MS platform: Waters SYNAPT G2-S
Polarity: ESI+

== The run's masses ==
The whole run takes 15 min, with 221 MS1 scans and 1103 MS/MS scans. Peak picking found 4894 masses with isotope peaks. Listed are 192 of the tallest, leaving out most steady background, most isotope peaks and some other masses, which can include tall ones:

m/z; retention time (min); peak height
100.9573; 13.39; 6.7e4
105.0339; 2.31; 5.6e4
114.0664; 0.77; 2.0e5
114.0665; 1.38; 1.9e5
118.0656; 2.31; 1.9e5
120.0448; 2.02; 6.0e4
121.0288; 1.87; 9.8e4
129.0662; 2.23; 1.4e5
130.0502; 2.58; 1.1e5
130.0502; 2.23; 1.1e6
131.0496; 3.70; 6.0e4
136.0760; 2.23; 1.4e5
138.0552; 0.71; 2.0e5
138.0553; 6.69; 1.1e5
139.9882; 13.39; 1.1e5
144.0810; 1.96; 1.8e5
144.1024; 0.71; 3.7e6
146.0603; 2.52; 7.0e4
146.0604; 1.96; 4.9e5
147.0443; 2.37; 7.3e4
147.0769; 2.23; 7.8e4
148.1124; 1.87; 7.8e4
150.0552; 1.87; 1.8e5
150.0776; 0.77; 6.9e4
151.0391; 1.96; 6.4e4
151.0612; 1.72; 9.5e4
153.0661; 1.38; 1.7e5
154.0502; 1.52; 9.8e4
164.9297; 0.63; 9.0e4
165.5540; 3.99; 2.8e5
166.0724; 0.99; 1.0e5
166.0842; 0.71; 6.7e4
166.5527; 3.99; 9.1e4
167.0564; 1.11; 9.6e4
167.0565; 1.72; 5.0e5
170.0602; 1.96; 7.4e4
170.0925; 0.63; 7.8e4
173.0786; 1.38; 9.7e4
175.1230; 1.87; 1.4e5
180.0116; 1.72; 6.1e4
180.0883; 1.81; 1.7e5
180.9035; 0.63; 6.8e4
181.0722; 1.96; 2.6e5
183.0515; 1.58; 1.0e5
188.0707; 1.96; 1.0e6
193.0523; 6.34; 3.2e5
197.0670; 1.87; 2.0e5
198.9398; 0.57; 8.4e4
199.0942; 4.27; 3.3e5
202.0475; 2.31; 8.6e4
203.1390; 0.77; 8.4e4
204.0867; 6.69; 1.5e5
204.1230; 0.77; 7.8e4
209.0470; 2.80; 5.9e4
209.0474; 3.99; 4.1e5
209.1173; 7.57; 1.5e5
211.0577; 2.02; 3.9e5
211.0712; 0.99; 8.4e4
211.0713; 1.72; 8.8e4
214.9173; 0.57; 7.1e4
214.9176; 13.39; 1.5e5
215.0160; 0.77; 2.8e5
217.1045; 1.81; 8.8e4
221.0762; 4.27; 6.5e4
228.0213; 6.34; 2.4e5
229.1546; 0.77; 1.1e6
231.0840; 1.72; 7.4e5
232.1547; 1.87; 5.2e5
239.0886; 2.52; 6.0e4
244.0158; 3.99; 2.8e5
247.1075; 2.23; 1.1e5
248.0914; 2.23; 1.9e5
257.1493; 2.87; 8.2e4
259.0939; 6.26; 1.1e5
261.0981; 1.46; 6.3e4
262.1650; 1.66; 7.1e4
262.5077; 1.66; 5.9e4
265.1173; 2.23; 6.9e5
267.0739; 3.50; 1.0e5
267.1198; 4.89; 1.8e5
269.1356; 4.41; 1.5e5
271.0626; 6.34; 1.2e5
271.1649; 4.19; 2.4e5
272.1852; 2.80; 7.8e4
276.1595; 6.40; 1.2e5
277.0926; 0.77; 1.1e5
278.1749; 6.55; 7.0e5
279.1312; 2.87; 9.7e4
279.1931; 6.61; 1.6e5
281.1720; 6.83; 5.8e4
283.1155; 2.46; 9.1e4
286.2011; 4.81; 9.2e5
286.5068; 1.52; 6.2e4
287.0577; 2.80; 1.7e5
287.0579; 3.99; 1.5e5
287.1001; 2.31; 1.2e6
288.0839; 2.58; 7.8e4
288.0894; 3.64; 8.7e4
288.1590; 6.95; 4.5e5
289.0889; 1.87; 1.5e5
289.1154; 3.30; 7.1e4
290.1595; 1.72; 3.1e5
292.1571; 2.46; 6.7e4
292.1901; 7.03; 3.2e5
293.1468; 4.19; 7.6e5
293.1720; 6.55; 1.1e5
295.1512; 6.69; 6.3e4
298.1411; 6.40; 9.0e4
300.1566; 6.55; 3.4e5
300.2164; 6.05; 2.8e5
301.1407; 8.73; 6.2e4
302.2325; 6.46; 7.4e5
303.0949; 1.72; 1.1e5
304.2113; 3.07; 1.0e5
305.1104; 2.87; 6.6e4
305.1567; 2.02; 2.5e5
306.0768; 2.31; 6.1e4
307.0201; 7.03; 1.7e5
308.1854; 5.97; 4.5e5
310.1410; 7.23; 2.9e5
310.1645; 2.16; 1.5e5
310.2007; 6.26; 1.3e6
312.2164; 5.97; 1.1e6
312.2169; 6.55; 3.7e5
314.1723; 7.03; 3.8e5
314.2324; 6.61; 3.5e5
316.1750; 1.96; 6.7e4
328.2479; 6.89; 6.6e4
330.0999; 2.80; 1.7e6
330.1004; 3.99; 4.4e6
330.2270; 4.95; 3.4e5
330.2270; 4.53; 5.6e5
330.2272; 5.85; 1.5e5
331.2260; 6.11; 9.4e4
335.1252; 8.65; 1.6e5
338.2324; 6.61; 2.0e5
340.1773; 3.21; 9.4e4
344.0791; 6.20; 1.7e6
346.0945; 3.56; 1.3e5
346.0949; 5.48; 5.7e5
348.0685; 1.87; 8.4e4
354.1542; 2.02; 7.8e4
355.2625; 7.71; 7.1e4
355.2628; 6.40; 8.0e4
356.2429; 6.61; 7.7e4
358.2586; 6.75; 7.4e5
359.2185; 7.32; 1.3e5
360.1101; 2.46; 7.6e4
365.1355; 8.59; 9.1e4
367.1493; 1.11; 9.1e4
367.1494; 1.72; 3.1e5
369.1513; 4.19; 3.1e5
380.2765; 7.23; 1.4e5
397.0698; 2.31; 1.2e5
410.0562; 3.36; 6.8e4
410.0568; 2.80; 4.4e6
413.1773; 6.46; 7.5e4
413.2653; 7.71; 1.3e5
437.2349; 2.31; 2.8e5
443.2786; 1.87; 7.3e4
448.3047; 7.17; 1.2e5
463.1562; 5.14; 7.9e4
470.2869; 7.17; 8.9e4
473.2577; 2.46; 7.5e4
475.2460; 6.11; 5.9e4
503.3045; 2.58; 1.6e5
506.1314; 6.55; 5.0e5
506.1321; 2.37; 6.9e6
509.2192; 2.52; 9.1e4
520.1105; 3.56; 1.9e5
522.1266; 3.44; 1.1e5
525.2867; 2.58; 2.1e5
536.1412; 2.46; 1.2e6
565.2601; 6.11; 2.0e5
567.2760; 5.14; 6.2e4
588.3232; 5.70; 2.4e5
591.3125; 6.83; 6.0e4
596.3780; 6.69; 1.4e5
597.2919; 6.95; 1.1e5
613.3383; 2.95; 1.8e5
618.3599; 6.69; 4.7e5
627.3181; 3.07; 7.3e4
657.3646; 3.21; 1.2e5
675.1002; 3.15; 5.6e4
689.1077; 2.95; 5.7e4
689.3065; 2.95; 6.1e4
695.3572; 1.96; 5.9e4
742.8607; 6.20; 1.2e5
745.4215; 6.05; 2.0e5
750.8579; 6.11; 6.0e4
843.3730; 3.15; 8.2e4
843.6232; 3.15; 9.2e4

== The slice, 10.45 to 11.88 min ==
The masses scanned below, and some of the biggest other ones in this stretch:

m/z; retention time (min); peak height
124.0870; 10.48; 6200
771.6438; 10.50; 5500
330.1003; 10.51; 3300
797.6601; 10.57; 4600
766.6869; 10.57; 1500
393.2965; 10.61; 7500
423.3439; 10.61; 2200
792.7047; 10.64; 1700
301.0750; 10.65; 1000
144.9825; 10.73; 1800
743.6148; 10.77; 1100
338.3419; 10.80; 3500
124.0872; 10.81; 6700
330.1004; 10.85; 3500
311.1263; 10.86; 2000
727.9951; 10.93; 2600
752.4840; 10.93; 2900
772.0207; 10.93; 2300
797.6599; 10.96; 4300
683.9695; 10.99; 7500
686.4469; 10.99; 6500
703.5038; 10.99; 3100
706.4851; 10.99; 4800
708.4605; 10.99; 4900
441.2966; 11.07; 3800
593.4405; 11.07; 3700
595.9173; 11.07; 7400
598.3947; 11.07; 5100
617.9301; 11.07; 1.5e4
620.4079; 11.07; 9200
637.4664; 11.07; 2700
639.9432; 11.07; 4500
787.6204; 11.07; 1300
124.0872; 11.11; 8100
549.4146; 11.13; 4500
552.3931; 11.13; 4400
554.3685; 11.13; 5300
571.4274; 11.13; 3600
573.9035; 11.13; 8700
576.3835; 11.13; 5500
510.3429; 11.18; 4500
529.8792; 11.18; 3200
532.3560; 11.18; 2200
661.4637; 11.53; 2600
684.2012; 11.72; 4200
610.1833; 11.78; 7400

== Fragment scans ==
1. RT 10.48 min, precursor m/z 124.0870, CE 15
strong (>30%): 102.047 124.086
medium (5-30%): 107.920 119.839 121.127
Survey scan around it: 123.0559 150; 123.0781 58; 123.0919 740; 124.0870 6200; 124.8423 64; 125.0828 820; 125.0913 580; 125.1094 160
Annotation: Tentative composition C6H10N3+. Much of the strong signal is not assigned to this ion.

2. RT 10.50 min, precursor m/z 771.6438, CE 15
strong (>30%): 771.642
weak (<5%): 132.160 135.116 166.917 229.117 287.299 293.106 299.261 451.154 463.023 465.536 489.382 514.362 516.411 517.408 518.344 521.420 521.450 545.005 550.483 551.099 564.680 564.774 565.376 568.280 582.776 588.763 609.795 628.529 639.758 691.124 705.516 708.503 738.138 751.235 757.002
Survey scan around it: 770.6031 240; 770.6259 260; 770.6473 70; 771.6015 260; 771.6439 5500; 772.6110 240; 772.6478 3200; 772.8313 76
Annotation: Tentative composition C47H88NaO6+. Another ion of the same compound would help confirm this.

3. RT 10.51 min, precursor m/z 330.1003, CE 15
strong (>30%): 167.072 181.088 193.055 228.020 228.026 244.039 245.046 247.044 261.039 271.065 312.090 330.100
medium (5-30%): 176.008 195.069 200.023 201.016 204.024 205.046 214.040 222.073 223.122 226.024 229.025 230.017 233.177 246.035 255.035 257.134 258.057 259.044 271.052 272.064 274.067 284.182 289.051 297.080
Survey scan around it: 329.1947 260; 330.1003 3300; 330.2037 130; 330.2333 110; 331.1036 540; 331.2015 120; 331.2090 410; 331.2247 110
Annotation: Mass differences fit H2O to 312.090. Candidate ion formulas, none certain: C14H20NO6S+ 0.38.

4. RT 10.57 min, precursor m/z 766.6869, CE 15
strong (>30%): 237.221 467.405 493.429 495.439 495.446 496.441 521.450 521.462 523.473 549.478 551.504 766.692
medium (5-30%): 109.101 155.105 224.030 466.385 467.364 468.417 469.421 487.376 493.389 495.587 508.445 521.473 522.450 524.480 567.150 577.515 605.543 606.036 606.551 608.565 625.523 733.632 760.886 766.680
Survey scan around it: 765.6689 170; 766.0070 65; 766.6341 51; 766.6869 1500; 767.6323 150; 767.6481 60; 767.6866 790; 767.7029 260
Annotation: Assigned product ions: 551.504 C35H67O4+, 523.473 C33H63O4+, 522.450 C32H60NO4+, 495.439 C31H59O4+, 493.429 C31H57O4+, 237.221 C16H29O+. Tentative composition C47H92NO6+. Class: Glycerolipids.

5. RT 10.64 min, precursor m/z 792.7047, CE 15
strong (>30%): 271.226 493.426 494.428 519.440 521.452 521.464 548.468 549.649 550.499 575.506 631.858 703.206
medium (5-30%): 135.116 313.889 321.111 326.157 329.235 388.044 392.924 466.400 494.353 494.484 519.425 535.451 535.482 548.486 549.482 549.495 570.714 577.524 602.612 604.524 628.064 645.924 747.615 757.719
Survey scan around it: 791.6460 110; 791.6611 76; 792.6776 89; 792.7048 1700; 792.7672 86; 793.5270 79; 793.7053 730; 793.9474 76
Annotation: Fragment formulas: 575.506 C37H67O4+, 548.468 C34H62NO4+, 519.440 C33H59O4+, 493.426 C31H57O4+, 271.226 C16H31O3+, 135.116 C10H15+. Tentative composition C49H94NO6+.

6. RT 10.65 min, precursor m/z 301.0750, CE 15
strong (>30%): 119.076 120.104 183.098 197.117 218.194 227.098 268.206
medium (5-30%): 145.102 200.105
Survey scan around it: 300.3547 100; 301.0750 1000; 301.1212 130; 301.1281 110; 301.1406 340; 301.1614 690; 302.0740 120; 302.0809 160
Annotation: Composition C18H15NaOP+; not identified further. Another ion of the same compound would help confirm this. Much of the strong signal is not assigned to this ion. The spectrum may be mixed.

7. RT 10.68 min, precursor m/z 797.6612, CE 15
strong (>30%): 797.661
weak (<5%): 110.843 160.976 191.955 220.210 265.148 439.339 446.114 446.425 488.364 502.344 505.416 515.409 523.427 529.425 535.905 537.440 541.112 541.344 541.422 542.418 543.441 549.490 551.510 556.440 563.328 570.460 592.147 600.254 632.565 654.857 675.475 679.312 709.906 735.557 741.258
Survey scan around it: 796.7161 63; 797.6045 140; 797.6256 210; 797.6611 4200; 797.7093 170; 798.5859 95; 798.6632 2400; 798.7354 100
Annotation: Tentative composition C49H90NaO6+. Another ion of the same compound would help confirm this.

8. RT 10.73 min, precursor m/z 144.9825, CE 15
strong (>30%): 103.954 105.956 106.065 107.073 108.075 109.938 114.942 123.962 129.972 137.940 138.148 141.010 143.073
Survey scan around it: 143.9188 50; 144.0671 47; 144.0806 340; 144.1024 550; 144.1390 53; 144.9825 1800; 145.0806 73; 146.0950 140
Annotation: Tentative composition C5H2N2NaS+. This scan alone may not settle the call. Much of the strong signal is not assigned to this ion.

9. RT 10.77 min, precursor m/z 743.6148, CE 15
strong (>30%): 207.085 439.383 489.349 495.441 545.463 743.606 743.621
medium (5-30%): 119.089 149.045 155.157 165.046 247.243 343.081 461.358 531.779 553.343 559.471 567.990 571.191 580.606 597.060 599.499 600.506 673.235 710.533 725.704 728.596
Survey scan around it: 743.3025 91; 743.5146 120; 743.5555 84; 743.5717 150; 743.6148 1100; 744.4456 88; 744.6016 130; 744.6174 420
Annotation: Assigned product ions: 599.499 C37H68NaO4+, 461.358 C27H50NaO4+, 247.243 C18H31+. Tentative composition C45H84NaO6+.

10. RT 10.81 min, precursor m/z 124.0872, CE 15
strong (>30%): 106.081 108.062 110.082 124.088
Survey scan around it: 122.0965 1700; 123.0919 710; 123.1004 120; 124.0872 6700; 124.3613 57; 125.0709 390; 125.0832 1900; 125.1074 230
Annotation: Composition C6H10N3+; not identified further. This scan alone may not settle the call. Much of the strong signal is not assigned to this ion.

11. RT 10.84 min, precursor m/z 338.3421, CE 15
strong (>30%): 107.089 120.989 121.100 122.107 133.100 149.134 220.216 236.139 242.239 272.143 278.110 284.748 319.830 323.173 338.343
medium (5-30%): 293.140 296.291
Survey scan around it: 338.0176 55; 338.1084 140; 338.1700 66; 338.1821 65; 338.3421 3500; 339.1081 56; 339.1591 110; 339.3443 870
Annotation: Tentative composition C22H44NO+. This scan alone may not settle the call. Much of the strong signal is not assigned to this ion.

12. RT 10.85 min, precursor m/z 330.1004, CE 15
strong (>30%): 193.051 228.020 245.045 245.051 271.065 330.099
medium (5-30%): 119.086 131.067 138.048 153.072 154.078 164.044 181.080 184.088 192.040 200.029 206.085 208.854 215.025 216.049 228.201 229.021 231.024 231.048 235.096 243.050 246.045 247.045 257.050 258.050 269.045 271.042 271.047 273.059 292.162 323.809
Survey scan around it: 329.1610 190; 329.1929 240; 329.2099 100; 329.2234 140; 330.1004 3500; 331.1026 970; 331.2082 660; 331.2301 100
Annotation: Small ions: 119.086 C9H11+.

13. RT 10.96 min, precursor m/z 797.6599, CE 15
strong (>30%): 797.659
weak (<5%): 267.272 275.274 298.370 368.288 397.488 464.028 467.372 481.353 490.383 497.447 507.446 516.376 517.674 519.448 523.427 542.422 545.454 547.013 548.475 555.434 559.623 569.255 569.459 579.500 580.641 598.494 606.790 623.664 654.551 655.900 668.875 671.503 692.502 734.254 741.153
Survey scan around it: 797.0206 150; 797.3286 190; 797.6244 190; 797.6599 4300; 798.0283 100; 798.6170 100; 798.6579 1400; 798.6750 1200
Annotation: Tentative composition C49H90NaO6+. Another ion of the same compound would help confirm this.

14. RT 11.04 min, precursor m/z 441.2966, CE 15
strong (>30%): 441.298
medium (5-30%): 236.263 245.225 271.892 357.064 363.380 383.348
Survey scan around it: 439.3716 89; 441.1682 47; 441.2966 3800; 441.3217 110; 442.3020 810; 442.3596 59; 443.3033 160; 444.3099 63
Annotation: Tentative composition C26H42NaO4+. Another ion of the same compound would help confirm this.

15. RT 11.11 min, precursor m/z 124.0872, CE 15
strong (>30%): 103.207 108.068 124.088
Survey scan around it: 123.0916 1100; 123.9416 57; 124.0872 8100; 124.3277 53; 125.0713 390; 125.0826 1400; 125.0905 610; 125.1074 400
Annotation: Composition C6H10N3+; not identified further. This scan alone may not settle the call.

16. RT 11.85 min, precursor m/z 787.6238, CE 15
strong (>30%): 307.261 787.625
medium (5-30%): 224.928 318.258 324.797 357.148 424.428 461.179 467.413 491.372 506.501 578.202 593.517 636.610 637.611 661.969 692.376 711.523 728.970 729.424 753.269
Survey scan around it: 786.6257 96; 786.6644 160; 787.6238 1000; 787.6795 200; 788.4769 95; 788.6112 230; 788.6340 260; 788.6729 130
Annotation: Tentative composition C47H88KO6+. Another ion of the same compound would help confirm this.

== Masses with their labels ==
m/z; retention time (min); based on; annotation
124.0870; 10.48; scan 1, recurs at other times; tentatively C6H10N3+ (the spectrum may be mixed) (perhaps background, or a peak's tail)
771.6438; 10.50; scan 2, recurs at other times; tentatively C47H88NaO6+ (perhaps background, or a peak's tail)
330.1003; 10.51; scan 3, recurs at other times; unknown (perhaps background, or a peak's tail)
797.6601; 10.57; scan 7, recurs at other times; tentatively C49H90NaO6+ (perhaps background, or a peak's tail)
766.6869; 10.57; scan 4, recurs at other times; tentatively C47H92NO6+ (perhaps background, or a peak's tail)
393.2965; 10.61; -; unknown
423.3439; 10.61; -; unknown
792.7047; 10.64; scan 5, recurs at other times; tentatively C49H94NO6+ (perhaps background, or a peak's tail)
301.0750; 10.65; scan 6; probably C18H15NaOP+ (the spectrum may be mixed)
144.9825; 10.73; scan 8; tentatively C5H2N2NaS+ (the spectrum may be mixed)
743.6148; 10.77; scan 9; tentatively C45H84NaO6+
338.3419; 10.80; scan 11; tentatively C22H44NO+ (the spectrum may be mixed)
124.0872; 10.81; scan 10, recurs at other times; probably C6H10N3+ (the spectrum may be mixed) (perhaps background, or a peak's tail)
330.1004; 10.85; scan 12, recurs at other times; unknown (perhaps background, or a peak's tail)
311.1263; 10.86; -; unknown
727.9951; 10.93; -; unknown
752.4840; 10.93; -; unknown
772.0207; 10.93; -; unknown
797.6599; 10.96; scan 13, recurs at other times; tentatively C49H90NaO6+ (perhaps background, or a peak's tail)
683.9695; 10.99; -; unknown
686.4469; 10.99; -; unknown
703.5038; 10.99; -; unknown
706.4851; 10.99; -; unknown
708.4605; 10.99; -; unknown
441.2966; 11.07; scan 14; tentatively C26H42NaO4+
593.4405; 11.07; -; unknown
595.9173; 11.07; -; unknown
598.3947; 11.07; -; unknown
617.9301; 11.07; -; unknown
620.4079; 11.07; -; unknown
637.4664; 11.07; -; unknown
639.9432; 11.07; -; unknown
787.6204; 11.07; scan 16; tentatively C47H88KO6+
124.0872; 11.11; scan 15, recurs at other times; probably C6H10N3+ (perhaps background, or a peak's tail)
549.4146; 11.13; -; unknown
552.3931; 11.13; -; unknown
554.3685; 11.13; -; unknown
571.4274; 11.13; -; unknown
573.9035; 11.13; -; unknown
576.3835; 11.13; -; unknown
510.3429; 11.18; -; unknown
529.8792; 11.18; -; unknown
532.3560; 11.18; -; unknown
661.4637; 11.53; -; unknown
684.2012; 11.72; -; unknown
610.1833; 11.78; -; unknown